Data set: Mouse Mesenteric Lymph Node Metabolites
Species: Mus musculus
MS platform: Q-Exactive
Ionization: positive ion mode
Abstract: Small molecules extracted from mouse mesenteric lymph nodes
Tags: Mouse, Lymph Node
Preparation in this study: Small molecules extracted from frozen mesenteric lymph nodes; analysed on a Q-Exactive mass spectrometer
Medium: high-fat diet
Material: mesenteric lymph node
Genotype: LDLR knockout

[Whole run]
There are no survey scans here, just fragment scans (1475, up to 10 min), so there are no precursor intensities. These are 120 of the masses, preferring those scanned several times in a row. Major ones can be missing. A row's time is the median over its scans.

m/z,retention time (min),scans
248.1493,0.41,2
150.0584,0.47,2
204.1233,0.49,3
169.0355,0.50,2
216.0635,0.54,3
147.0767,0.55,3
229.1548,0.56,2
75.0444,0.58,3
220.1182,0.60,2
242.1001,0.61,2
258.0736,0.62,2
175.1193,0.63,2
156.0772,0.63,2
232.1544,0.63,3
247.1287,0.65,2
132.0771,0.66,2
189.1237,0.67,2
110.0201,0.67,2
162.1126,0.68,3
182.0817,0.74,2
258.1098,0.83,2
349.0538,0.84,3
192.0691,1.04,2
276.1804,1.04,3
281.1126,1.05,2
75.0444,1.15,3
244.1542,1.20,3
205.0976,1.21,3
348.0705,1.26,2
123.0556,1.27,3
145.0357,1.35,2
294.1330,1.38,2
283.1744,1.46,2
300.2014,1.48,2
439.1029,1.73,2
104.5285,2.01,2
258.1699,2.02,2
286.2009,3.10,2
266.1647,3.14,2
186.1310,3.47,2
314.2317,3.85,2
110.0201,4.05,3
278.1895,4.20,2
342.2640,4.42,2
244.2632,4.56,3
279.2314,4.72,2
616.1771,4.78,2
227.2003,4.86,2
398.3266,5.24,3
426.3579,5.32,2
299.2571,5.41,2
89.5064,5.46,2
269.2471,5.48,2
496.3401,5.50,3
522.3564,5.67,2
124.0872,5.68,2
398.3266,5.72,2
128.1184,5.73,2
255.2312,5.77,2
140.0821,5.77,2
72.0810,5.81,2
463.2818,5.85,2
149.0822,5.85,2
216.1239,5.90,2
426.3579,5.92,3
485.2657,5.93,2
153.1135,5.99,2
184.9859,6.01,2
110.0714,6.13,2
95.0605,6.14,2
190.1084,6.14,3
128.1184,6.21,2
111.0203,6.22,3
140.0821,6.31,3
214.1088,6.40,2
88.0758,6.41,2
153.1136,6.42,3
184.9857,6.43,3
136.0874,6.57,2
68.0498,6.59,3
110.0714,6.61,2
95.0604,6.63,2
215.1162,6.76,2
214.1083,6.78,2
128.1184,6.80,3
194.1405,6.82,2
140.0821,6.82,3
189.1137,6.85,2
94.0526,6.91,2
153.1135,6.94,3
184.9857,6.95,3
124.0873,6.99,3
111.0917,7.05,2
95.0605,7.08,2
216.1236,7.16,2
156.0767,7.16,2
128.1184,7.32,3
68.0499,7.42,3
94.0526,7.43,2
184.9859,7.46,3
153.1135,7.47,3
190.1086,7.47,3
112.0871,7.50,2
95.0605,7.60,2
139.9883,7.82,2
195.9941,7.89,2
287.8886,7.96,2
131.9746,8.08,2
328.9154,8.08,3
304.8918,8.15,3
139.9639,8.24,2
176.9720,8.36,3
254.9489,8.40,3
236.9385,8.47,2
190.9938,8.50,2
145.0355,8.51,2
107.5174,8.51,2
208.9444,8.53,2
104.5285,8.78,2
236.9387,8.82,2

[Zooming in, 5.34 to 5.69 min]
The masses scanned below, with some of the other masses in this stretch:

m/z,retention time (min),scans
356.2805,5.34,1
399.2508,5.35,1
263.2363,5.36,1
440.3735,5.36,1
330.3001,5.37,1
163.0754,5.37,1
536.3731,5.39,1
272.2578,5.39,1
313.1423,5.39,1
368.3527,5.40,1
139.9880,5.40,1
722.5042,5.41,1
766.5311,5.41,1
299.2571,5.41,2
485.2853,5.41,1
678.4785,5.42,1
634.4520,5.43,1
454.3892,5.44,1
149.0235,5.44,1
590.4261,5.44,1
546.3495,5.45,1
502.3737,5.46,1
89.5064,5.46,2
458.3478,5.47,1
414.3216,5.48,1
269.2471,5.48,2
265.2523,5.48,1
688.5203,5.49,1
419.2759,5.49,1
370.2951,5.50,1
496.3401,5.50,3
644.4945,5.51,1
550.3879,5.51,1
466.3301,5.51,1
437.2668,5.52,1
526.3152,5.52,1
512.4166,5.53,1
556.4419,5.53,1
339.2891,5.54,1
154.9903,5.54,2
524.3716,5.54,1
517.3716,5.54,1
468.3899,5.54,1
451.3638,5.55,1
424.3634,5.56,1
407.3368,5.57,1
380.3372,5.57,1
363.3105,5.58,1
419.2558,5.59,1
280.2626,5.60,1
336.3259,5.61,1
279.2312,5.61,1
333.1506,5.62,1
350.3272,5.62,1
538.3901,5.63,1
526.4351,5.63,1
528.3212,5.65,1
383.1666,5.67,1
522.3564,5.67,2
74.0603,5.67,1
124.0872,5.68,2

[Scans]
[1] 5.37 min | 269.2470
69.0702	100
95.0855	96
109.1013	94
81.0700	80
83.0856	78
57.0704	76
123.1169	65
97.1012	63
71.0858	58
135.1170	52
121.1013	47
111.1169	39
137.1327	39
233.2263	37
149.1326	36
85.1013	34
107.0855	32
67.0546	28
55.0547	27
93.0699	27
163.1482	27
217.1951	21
Composition C17H33O2+; not identified further. Confidence 1.00.
Peak formulas, by exact mass: m/z 55.0547 C4H7+; m/z 57.0704 C4H9+; m/z 67.0546 C5H7+; m/z 69.0702 C5H9+; m/z 71.0858 C5H11+; m/z 81.0700 C6H9+; m/z 83.0856 C6H11+; m/z 85.1013 C6H13+; m/z 93.0699 C7H9+; m/z 95.0855 C7H11+; m/z 97.1012 C7H13+; m/z 107.0855 C8H11+; m/z 109.1013 C8H13+; m/z 111.1169 C8H15+; m/z 121.1013 C9H13+; m/z 123.1169 C9H15+; m/z 135.1170 C10H15+; m/z 137.1327 C10H17+; m/z 217.1951 C16H25+; m/z 233.2263 C17H29+

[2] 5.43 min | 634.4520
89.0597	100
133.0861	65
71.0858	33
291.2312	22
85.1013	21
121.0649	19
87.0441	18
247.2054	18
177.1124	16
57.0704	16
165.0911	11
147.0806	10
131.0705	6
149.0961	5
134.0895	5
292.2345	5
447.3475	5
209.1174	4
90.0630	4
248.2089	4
C33H60O10, seen as [M+NH4]+. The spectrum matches Nonoxynol-9, CCCCCCCCCc1ccc(OCCOCCOCCOCCOCCOCCOCCOCCOCCO)cc1 (MSI level 2).
Peak formulas, by exact mass: m/z 57.0704 C4H9+; m/z 71.0858 C5H11+; m/z 85.1013 C6H13+; m/z 87.0441 C4H7O2+; m/z 89.0597 C4H9O2+; m/z 121.0649 C8H9O+; m/z 131.0705 C6H11O3+; m/z 133.0861 C6H13O3+; m/z 147.0806 C10H11O+; m/z 149.0961 C10H13O+; m/z 165.0911 C10H13O2+; m/z 177.1124 C8H17O4+; m/z 209.1174 C12H17O3+; m/z 247.2054 C17H27O+; m/z 291.2312 C19H31O2+

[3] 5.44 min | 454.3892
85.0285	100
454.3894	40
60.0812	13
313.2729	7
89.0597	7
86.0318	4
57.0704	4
Fragments are those of a acylcarnitine. Mass fits CAR 20:1, C27H51NO4, as [M+H]+.
Peak formulas, by exact mass: m/z 57.0704 C4H9+; m/z 60.0812 C3H10N+; m/z 85.0285 C4H5O2+; m/z 313.2729 C19H37O3+; m/z 454.3894 C27H52NO4+ precursor

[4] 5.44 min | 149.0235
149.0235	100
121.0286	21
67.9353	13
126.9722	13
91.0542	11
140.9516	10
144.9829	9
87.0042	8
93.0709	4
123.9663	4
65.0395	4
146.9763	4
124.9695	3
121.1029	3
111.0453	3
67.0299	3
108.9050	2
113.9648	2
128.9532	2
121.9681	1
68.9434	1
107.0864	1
Composition C8H5O3+; not identified further. May be an in-source fragment.

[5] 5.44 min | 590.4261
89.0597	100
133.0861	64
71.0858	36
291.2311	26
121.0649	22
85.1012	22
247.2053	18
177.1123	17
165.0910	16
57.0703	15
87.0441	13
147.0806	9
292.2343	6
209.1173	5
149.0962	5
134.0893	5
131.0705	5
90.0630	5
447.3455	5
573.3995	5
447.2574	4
[M+NH4]+ of C31H56O9; a weak lead is CCCCCCCCCc1ccc(OCCOCCOCCOCCOCCOCCOCCOCCO)cc1 or something close to it. Confidence 0.52. Likely class: Phenol ethers.
Chance of each structure for C31H56O9 [M+NH4]+: CCCCCCCCCc1ccc(OCCOCCOCCOCCOCCOCCOCCOCCO)cc1, p=0.30; CCCCCCC(C)(C)c1ccc(OCCOCCOCCOCCOCCOCCOCCOCCO)cc1, p=0.20; something else, p=0.50
Peak formulas, by exact mass: m/z 57.0703 C4H9+; m/z 71.0858 C5H11+; m/z 85.1012 C6H13+; m/z 87.0441 C4H7O2+; m/z 121.0649 C8H9O+; m/z 131.0705 C6H11O3+; m/z 147.0806 C10H11O+; m/z 149.0962 C10H13O+; m/z 165.0910 C10H13O2+; m/z 209.1173 C12H17O3+; m/z 247.2053 C17H27O+; m/z 291.2311 C19H31O2+; m/z 447.2574 C22H39O9+; m/z 447.3455 C28H47O4+; m/z 573.3995 C31H57O9+

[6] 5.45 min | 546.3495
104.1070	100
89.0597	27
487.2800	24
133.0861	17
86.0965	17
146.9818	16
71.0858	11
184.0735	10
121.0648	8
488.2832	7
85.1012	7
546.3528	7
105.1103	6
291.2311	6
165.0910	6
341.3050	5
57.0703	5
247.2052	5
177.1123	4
C26H54NO7P, [M+Na]+: LPC 18:0 or an isomer (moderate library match). Class: lysophosphatidylcholine.
Peak formulas, by exact mass: m/z 57.0703 C4H9+; m/z 71.0858 C5H11+; m/z 85.1012 C6H13+; m/z 86.0965 C5H12N+; m/z 104.1070 C5H14NO+; m/z 146.9818 C2H5NaO4P+; m/z 341.3050 C21H41O3+; m/z 487.2800 C23H45NaO7P+; m/z 546.3528 C26H54NNaO7P+ precursor

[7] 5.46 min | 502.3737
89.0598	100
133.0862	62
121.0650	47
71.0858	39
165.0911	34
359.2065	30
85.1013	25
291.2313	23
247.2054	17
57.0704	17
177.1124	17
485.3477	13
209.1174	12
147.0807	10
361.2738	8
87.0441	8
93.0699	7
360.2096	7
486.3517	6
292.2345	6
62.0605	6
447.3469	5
C27H52NO7+; most likely C27H48O7 as [M+NH4]+. No structure assigned. Confidence 0.97. Likely class: Benzene and substituted derivatives.
Chance of each structure for C27H48O7 [M+NH4]+: CCCCCCC(C)(C)c1ccc(OCCOCCOCCOCCOCCOCCO)cc1, p=0.21; CCCCCCCCCc1ccc(OCCOCCOCCOCCOCCOCCO)cc1, p=0.14; something else, p=0.65
Peak formulas, by exact mass: m/z 57.0704 C4H9+; m/z 71.0858 C5H11+; m/z 85.1013 C6H13+; m/z 87.0441 C4H7O2+; m/z 93.0699 C7H9+; m/z 121.0650 C8H9O+; m/z 147.0807 C10H11O+; m/z 165.0911 C10H13O2+; m/z 209.1174 C12H17O3+; m/z 247.2054 C17H27O+; m/z 359.2065 C18H31O7+; m/z 485.3477 C27H49O7+

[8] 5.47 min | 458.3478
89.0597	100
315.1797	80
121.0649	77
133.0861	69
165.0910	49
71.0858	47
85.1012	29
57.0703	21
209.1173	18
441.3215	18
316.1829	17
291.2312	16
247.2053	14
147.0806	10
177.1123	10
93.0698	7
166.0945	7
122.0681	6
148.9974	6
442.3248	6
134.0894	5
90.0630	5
C25H48NO6+; most likely C25H44O6 as [M+NH4]+. No structure assigned. Confidence 0.97. Likely class: Benzene and substituted derivatives.
Chance of each structure for C25H44O6 [M+NH4]+: CCCCCCC(C)(C)c1ccc(OCCOCCOCCOCCOCCO)cc1, p=0.28; CCCCCCCCCc1ccc(OCCOCCOCCOCCOCCO)cc1, p=0.14; something else, p=0.58
Peak formulas, by exact mass: m/z 57.0703 C4H9+; m/z 71.0858 C5H11+; m/z 85.1012 C6H13+; m/z 93.0698 C7H9+; m/z 121.0649 C8H9O+; m/z 147.0806 C10H11O+; m/z 165.0910 C10H13O2+; m/z 209.1173 C12H17O3+; m/z 247.2053 C17H27O+; m/z 315.1797 C16H27O6+; m/z 441.3215 C25H45O6+

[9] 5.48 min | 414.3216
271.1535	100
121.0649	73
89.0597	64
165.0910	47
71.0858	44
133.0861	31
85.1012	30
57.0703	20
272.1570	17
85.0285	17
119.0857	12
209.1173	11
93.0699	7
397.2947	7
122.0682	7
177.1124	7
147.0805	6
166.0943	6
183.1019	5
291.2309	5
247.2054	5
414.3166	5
[M+NH4]+ of C23H40O5; a weak lead is nonoxynol 4, CCCCCCCCCc1ccc(OCCOCCOCCOCCO)cc1 or something close to it. Confidence 0.51.
Peak formulas, by exact mass: m/z 57.0703 C4H9+; m/z 71.0858 C5H11+; m/z 85.0285 C4H5O2+; m/z 85.1012 C6H13+; m/z 93.0699 C7H9+; m/z 119.0857 C9H11+; m/z 121.0649 C8H9O+; m/z 147.0805 C10H11O+; m/z 165.0910 C10H13O2+; m/z 183.1019 C10H15O3+; m/z 209.1173 C12H17O3+; m/z 271.1535 C14H23O5+; m/z 397.2947 C23H41O5+

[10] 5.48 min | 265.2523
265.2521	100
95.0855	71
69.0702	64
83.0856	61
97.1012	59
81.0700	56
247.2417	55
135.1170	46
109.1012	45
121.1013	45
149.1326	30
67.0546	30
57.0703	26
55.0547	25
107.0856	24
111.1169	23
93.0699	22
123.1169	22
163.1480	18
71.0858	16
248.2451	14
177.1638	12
Composition C18H33O+; not identified further. Confidence 1.00. Likely class: Fatty Acyls.
Peak formulas, by exact mass: m/z 55.0547 C4H7+; m/z 57.0703 C4H9+; m/z 67.0546 C5H7+; m/z 69.0702 C5H9+; m/z 71.0858 C5H11+; m/z 81.0700 C6H9+; m/z 83.0856 C6H11+; m/z 93.0699 C7H9+; m/z 95.0855 C7H11+; m/z 97.1012 C7H13+; m/z 107.0856 C8H11+; m/z 109.1012 C8H13+; m/z 111.1169 C8H15+; m/z 121.1013 C9H13+; m/z 123.1169 C9H15+; m/z 135.1170 C10H15+; m/z 149.1326 C11H17+; m/z 163.1480 C12H19+; m/z 177.1638 C13H21+; m/z 247.2417 C18H31+; m/z 265.2521 C18H33O+ precursor

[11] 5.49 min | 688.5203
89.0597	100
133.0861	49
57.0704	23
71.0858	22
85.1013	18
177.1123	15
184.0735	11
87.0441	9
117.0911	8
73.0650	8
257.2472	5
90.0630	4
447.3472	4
[M+NH4]+ of C34H70O12; a weak lead is CCCCCCCCCCCCOCCOCCOCCOCCOCCOCCOCCOCCOCCOCCOCCO or something close to it. Confidence 0.56. Likely class: Organooxygen compounds.
Peak formulas, by exact mass: m/z 57.0704 C4H9+; m/z 71.0858 C5H11+; m/z 73.0650 C4H9O+; m/z 85.1013 C6H13+; m/z 87.0441 C4H7O2+; m/z 89.0597 C4H9O2+; m/z 117.0911 C6H13O2+; m/z 133.0861 C6H13O3+; m/z 177.1123 C8H17O4+; m/z 257.2472 C16H33O2+

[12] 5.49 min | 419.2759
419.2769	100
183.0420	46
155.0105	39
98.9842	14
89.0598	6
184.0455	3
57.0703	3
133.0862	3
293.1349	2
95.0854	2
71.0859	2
Elutes with scan 9, and together they fit one molecule, C23H40O5, as [M+NH4]+ there and [M+Na]+ here. That would make the ion C23H40NaO5+.
Peak formulas, by exact mass: m/z 57.0703 C4H9+; m/z 71.0859 C5H11+; m/z 95.0854 C7H11+; m/z 293.1349 C14H22NaO5+; m/z 419.2769 C23H40NaO5+ precursor

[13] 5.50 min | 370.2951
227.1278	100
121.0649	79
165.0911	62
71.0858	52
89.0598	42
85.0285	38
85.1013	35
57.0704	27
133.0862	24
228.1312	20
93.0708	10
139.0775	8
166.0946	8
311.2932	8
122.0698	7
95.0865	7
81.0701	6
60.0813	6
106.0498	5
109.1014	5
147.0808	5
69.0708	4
Composition C21H40NO4+; not identified further. Confidence 1.00. Likely class: Phenol ethers.
Peak formulas, by exact mass: m/z 57.0704 C4H9+; m/z 69.0708 C5H9+; m/z 71.0858 C5H11+; m/z 81.0701 C6H9+; m/z 85.0285 C4H5O2+; m/z 85.1013 C6H13+; m/z 93.0708 C7H9+; m/z 95.0865 C7H11+; m/z 109.1014 C8H13+; m/z 121.0649 C8H9O+; m/z 147.0808 C10H11O+; m/z 165.0911 C10H13O2+; m/z 227.1278 C12H19O4+; m/z 311.2932 C20H39O2+

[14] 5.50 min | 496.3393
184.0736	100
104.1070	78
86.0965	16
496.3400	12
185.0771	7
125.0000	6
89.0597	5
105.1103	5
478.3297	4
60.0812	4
lysophosphatidylcholine; LPC 16:0; C24H50NO7P; [M+H]+. Branching and the place of the chain on the backbone are not determined.
Peak formulas, by exact mass: m/z 60.0812 C3H10N+; m/z 86.0965 C5H12N+; m/z 104.1070 C5H14NO+; m/z 125.0000 C2H6O4P+; m/z 184.0736 C5H15NO4P+; m/z 478.3297 C24H49NO6P+; m/z 496.3400 C24H51NO7P+ precursor

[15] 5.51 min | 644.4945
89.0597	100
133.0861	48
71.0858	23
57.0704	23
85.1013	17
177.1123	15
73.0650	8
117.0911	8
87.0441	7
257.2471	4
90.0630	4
[M+NH4]+ of C32H66O11; a weak lead is CCCCCCCCCCCCOCCOCCOCCOCCOCCOCCOCCOCCOCCOCCO or something close to it. Confidence 0.54. Likely class: Organooxygen compounds.
Peak formulas, by exact mass: m/z 57.0704 C4H9+; m/z 71.0858 C5H11+; m/z 73.0650 C4H9O+; m/z 85.1013 C6H13+; m/z 87.0441 C4H7O2+; m/z 89.0597 C4H9O2+; m/z 117.0911 C6H13O2+; m/z 133.0861 C6H13O3+; m/z 177.1123 C8H17O4+; m/z 257.2471 C16H33O2+

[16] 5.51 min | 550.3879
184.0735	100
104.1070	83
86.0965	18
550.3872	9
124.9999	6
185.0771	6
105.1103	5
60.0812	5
Fragments are those of a lysophosphatidylcholine. Mass fits LPC 20:1, C28H56NO7P, as [M+H]+.
Peak formulas, by exact mass: m/z 60.0812 C3H10N+; m/z 86.0965 C5H12N+; m/z 104.1070 C5H14NO+; m/z 124.9999 C2H6O4P+; m/z 184.0735 C5H15NO4P+; m/z 550.3872 C28H57NO7P+ precursor

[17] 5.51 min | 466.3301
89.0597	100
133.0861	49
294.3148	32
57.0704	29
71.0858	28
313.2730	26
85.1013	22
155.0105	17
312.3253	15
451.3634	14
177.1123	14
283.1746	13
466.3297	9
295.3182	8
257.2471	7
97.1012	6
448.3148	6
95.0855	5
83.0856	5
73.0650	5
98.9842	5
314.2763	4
Tentatively the lipid LPE O-18:1 (C23H48NO6P, [M+H]+). This scan alone may not settle the call. Confidence 0.54.
Peak formulas, by exact mass: m/z 57.0704 C4H9+; m/z 71.0858 C5H11+; m/z 73.0650 C4H9O+; m/z 83.0856 C6H11+; m/z 85.1013 C6H13+; m/z 95.0855 C7H11+; m/z 97.1012 C7H13+; m/z 98.9842 H4O4P+; m/z 155.0105 C3H8O5P+; m/z 257.2471 C16H33O2+; m/z 294.3148 C20H40N+; m/z 312.3253 C20H42NO+; m/z 313.2730 C19H37O3+; m/z 466.3297 C23H49NO6P+ precursor

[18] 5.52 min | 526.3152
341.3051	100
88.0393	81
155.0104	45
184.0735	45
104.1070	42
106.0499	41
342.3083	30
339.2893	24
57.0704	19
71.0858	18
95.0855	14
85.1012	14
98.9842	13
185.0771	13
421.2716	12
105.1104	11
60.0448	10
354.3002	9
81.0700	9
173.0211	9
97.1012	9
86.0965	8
Tentatively the lipid LPS 18:0 (C24H48NO9P, [M+H]+). This scan alone may not settle the call. Confidence 0.62.
Peak formulas, by exact mass: m/z 57.0704 C4H9+; m/z 60.0448 C2H6NO+; m/z 71.0858 C5H11+; m/z 81.0700 C6H9+; m/z 85.1012 C6H13+; m/z 86.0965 C5H12N+; m/z 88.0393 C3H6NO2+; m/z 95.0855 C7H11+; m/z 97.1012 C7H13+; m/z 98.9842 H4O4P+; m/z 104.1070 C5H14NO+; m/z 106.0499 C3H8NO3+; m/z 155.0104 C3H8O5P+; m/z 173.0211 C3H10O6P+; m/z 184.0735 C5H15NO4P+; m/z 339.2893 C21H39O3+; m/z 341.3051 C21H41O3+; m/z 354.3002 C21H40NO3+; m/z 421.2716 C21H42O6P+

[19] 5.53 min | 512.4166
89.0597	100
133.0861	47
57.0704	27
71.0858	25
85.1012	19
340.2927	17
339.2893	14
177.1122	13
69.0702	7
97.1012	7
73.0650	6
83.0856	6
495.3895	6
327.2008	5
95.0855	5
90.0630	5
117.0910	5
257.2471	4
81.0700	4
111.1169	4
[M+NH4]+ of C26H54O8; a weak lead is Dodecylheptaglycol, CCCCCCCCCCCCOCCOCCOCCOCCOCCOCCOCCO or something close to it. Confidence 0.52. Likely class: Organooxygen compounds.
Peak formulas, by exact mass: m/z 57.0704 C4H9+; m/z 69.0702 C5H9+; m/z 71.0858 C5H11+; m/z 73.0650 C4H9O+; m/z 81.0700 C6H9+; m/z 83.0856 C6H11+; m/z 85.1012 C6H13+; m/z 89.0597 C4H9O2+; m/z 95.0855 C7H11+; m/z 97.1012 C7H13+; m/z 111.1169 C8H15+; m/z 117.0910 C6H13O2+; m/z 133.0861 C6H13O3+; m/z 177.1122 C8H17O4+; m/z 257.2471 C16H33O2+; m/z 327.2008 C14H31O8+; m/z 495.3895 C26H55O8+

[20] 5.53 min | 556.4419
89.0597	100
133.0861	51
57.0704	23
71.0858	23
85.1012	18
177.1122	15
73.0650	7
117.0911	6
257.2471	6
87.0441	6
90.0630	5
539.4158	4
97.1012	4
[M+NH4]+ of C28H58O9; probably Octaethylene glycol monododecyl ether, CCCCCCCCCCCCOCCOCCOCCOCCOCCOCCOCCOCCO or a near isomer. Confidence 0.74. Likely class: Organooxygen compounds.
Peak formulas, by exact mass: m/z 57.0704 C4H9+; m/z 71.0858 C5H11+; m/z 73.0650 C4H9O+; m/z 85.1012 C6H13+; m/z 87.0441 C4H7O2+; m/z 89.0597 C4H9O2+; m/z 97.1012 C7H13+; m/z 117.0911 C6H13O2+; m/z 133.0861 C6H13O3+; m/z 177.1122 C8H17O4+; m/z 257.2471 C16H33O2+; m/z 539.4158 C28H59O9+

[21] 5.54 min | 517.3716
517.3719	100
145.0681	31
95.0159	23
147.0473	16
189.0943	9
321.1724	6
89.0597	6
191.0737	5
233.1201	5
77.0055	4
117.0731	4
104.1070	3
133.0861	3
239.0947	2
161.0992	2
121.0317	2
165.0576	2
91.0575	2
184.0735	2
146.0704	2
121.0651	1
Elutes with scan 19, and the two masses fit one molecule, C26H54O8, as [M+NH4]+ there and [M+Na]+ here. So this ion is probably C26H54NaO8+.

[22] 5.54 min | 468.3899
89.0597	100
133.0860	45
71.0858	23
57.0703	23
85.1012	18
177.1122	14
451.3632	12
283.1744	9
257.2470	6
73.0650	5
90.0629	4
[M+NH4]+ of C24H50O7; a weak lead is Hexaethylene glycol monododecyl ether, CCCCCCCCCCCCOCCOCCOCCOCCOCCOCCO or something close to it. Confidence 0.57.
Peak formulas, by exact mass: m/z 57.0703 C4H9+; m/z 71.0858 C5H11+; m/z 73.0650 C4H9O+; m/z 85.1012 C6H13+; m/z 257.2470 C16H33O2+; m/z 283.1744 C12H27O7+; m/z 451.3632 C24H51O7+

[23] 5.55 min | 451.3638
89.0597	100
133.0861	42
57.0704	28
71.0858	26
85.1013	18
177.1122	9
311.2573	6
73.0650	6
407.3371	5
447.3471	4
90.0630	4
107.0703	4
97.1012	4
Comes out with scan 22, and together they fit one molecule, C24H50O7, as [M+NH4]+ there and [M+H]+ here. [M+H]+ of C24H50O7; a weak lead is Hexaethylene glycol monododecyl ether, CCCCCCCCCCCCOCCOCCOCCOCCOCCOCCO or something close to it. Confidence 0.55. Likely class: Organooxygen compounds.
Peak formulas, by exact mass: m/z 57.0704 C4H9+; m/z 71.0858 C5H11+; m/z 73.0650 C4H9O+; m/z 85.1013 C6H13+; m/z 97.1012 C7H13+; m/z 107.0703 C4H11O3+; m/z 407.3371 C22H47O6+

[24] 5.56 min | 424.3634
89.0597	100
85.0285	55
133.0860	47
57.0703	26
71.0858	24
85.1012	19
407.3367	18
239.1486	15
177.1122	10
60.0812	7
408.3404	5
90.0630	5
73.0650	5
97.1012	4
[M+NH4]+ of C22H46O6; a weak lead is Laureth-5, CCCCCCCCCCCCOCCOCCOCCOCCOCCO or something close to it. Confidence 0.68. Likely class: Organooxygen compounds.
Peak formulas, by exact mass: m/z 57.0703 C4H9+; m/z 71.0858 C5H11+; m/z 73.0650 C4H9O+; m/z 85.0285 C4H5O2+; m/z 85.1012 C6H13+; m/z 97.1012 C7H13+; m/z 239.1486 C10H23O6+; m/z 407.3367 C22H47O6+

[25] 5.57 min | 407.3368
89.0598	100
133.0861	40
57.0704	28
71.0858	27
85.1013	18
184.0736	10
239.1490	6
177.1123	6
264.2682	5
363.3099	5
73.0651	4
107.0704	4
Elutes with scan 24, and together they fit one molecule, C22H46O6, as [M+NH4]+ there and [M+H]+ here. [M+H]+ of Laureth-5 (C22H46O6); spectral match. C(CO)OCCOCCOCCOCCOCCCCCCCCCCCC The spectrum does not place double bonds or branches.
Peak formulas, by exact mass: m/z 57.0704 C4H9+; m/z 71.0858 C5H11+; m/z 73.0651 C4H9O+; m/z 85.1013 C6H13+; m/z 239.1490 C10H23O6+

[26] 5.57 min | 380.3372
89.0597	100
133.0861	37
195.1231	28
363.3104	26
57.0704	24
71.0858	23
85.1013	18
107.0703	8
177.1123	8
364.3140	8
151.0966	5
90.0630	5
[M+NH4]+ of C20H42O5; probably 3,6,9,12-Tetraoxatetracosan-1-ol, CCCCCCCCCCCCOCCOCCOCCOCCO or a near isomer. Confidence 0.75. Likely class: Organooxygen compounds.
Peak formulas, by exact mass: m/z 57.0704 C4H9+; m/z 71.0858 C5H11+; m/z 85.1013 C6H13+; m/z 107.0703 C4H11O3+; m/z 151.0966 C6H15O4+; m/z 195.1231 C8H19O5+; m/z 363.3104 C20H43O5+

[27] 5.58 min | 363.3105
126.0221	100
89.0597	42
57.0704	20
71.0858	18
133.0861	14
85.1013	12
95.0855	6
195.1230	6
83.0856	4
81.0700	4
Appears at about the same time as scan 26, and the two masses fit one molecule, C20H42O5, as [M+NH4]+ there and [M+H]+ here. [M+H]+ of C20H42O5; a weak lead is 3,6,9,12-Tetraoxatetracosan-1-ol, CCCCCCCCCCCCOCCOCCOCCOCCO or something close to it. Confidence 0.58. Likely class: Organooxygen compounds.
Peak formulas, by exact mass: m/z 57.0704 C4H9+; m/z 71.0858 C5H11+; m/z 81.0700 C6H9+; m/z 83.0856 C6H11+; m/z 85.1013 C6H13+; m/z 95.0855 C7H11+; m/z 195.1230 C8H19O5+

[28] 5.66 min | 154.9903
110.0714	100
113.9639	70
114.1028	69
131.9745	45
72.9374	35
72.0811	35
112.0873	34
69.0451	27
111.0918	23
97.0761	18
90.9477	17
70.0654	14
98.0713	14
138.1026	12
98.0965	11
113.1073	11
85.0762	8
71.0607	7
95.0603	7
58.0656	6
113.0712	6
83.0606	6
Probably not a sample metabolite as such: iron adduct ion, FeC4H7N2O+. Confidence 0.95.

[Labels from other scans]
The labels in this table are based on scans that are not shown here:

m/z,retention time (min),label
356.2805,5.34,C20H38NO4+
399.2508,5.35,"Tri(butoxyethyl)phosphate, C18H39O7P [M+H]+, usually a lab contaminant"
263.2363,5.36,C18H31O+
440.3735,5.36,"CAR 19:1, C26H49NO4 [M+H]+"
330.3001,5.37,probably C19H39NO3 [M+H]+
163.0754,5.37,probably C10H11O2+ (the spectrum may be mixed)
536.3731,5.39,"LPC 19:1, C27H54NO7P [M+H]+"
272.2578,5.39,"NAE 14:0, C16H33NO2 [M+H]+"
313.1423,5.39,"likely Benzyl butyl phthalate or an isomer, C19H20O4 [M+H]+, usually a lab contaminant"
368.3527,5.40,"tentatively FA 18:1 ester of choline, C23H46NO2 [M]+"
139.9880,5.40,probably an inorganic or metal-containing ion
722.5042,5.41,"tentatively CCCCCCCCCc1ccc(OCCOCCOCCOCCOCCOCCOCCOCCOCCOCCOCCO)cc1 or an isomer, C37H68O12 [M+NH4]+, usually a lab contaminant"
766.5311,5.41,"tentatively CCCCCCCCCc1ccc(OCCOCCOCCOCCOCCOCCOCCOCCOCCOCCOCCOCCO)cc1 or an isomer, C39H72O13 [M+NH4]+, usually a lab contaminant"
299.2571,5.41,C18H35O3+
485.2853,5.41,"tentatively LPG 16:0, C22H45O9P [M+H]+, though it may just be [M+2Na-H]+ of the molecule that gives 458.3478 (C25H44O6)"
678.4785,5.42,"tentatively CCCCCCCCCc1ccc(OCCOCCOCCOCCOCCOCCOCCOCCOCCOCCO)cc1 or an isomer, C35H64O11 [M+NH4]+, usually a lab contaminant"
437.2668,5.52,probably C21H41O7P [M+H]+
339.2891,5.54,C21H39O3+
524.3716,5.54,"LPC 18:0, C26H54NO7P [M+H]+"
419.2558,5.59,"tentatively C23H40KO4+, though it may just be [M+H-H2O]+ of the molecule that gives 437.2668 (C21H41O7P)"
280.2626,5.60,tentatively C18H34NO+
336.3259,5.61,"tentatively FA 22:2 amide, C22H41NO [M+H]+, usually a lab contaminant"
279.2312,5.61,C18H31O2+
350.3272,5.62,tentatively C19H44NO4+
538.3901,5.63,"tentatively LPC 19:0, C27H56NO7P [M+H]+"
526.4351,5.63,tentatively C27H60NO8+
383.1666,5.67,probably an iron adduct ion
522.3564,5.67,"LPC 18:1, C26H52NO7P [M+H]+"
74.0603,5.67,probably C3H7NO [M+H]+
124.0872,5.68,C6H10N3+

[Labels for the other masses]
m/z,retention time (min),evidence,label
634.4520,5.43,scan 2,"putatively Nonoxynol-9, C33H60O10 [M+NH4]+, usually a lab contaminant"
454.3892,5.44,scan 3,"CAR 20:1, C27H51NO4 [M+H]+"
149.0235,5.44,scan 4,probably C8H5O3+
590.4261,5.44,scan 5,"tentatively CCCCCCCCCc1ccc(OCCOCCOCCOCCOCCOCCOCCOCCO)cc1 or an isomer, C31H56O9 [M+NH4]+, usually a lab contaminant"
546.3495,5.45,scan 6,"tentatively LPC 18:0 or an isomer, C26H54NO7P [M+Na]+"
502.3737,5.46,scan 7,probably C27H48O7 [M+NH4]+
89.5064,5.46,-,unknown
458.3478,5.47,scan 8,probably C25H44O6 [M+NH4]+
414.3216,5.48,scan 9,"tentatively nonoxynol 4 or an isomer, C23H40O5 [M+NH4]+, usually a lab contaminant"
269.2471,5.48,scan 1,C17H33O2+
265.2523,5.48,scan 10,C18H33O+
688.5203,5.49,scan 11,"tentatively CCCCCCCCCCCCOCCOCCOCCOCCOCCOCCOCCOCCOCCOCCOCCO or an isomer, C34H70O12 [M+NH4]+, usually a lab contaminant"
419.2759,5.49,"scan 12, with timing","probably [M+Na]+ of the molecule that gives 414.3216 (tentatively nonoxynol 4 or an isomer), usually a lab contaminant"
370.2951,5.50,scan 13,C21H40NO4+
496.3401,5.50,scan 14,"LPC 16:0, C24H50NO7P [M+H]+"
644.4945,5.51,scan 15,"tentatively CCCCCCCCCCCCOCCOCCOCCOCCOCCOCCOCCOCCOCCOCCO or an isomer, C32H66O11 [M+NH4]+, usually a lab contaminant"
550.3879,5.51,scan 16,"LPC 20:1, C28H56NO7P [M+H]+"
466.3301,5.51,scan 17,"tentatively LPE O-18:1, C23H48NO6P [M+H]+"
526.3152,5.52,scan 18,"tentatively LPS 18:0, C24H48NO9P [M+H]+"
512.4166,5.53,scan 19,"tentatively Dodecylheptaglycol or an isomer, C26H54O8 [M+NH4]+, usually a lab contaminant"
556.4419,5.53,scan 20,"likely Octaethylene glycol monododecyl ether or an isomer, C28H58O9 [M+NH4]+, usually a lab contaminant"
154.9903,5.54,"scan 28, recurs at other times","probably an iron adduct ion (perhaps background, or a peak's tail)"
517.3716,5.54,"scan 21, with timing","probably [M+Na]+ of the molecule that gives 512.4166 (tentatively Dodecylheptaglycol or an isomer), usually a lab contaminant"
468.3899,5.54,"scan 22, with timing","probably [M+NH4]+ of the molecule that gives 451.3638 (tentatively Hexaethylene glycol monododecyl ether or an isomer), usually a lab contaminant"
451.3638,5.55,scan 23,"tentatively Hexaethylene glycol monododecyl ether or an isomer, C24H50O7 [M+H]+, usually a lab contaminant"
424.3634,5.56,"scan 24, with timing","probably [M+NH4]+ of the molecule that gives 407.3368 (putatively Laureth-5 or an isomer), usually a lab contaminant"
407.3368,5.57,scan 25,"putatively Laureth-5 or an isomer, C22H46O6 [M+H]+, usually a lab contaminant"
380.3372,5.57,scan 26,"likely 3,6,9,12-Tetraoxatetracosan-1-ol or an isomer, C20H42O5 [M+NH4]+, usually a lab contaminant"
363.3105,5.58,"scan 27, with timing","probably [M+H]+ of the molecule that gives 380.3372 (likely 3,6,9,12-Tetraoxatetracosan-1-ol or an isomer), usually a lab contaminant"
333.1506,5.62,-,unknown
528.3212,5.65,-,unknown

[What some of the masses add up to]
- At 5.48 min, 2 masses probably come from one molecule, tentatively nonoxynol 4 or an isomer (C23H40O5), usually a lab contaminant: 414.3216 [M+NH4]+ and 419.2759 [M+Na]+.
- At 5.53 min, 2 masses probably come from one molecule, tentatively Dodecylheptaglycol or an isomer (C26H54O8), usually a lab contaminant: 512.4166 [M+NH4]+ and 517.3716 [M+Na]+.
- At 5.55 min, 2 masses probably come from one molecule, tentatively Hexaethylene glycol monododecyl ether or an isomer (C24H50O7), usually a lab contaminant: 451.3638 [M+H]+ and 468.3899 [M+NH4]+.
- At 5.57 min, 2 masses probably come from one molecule, putatively Laureth-5 or an isomer (C22H46O6), usually a lab contaminant: 407.3368 [M+H]+ and 424.3634 [M+NH4]+.
- At 5.57 min, 2 masses probably come from one molecule, likely 3,6,9,12-Tetraoxatetracosan-1-ol or an isomer (C20H42O5), usually a lab contaminant: 380.3372 [M+NH4]+ and 363.3105 [M+H]+.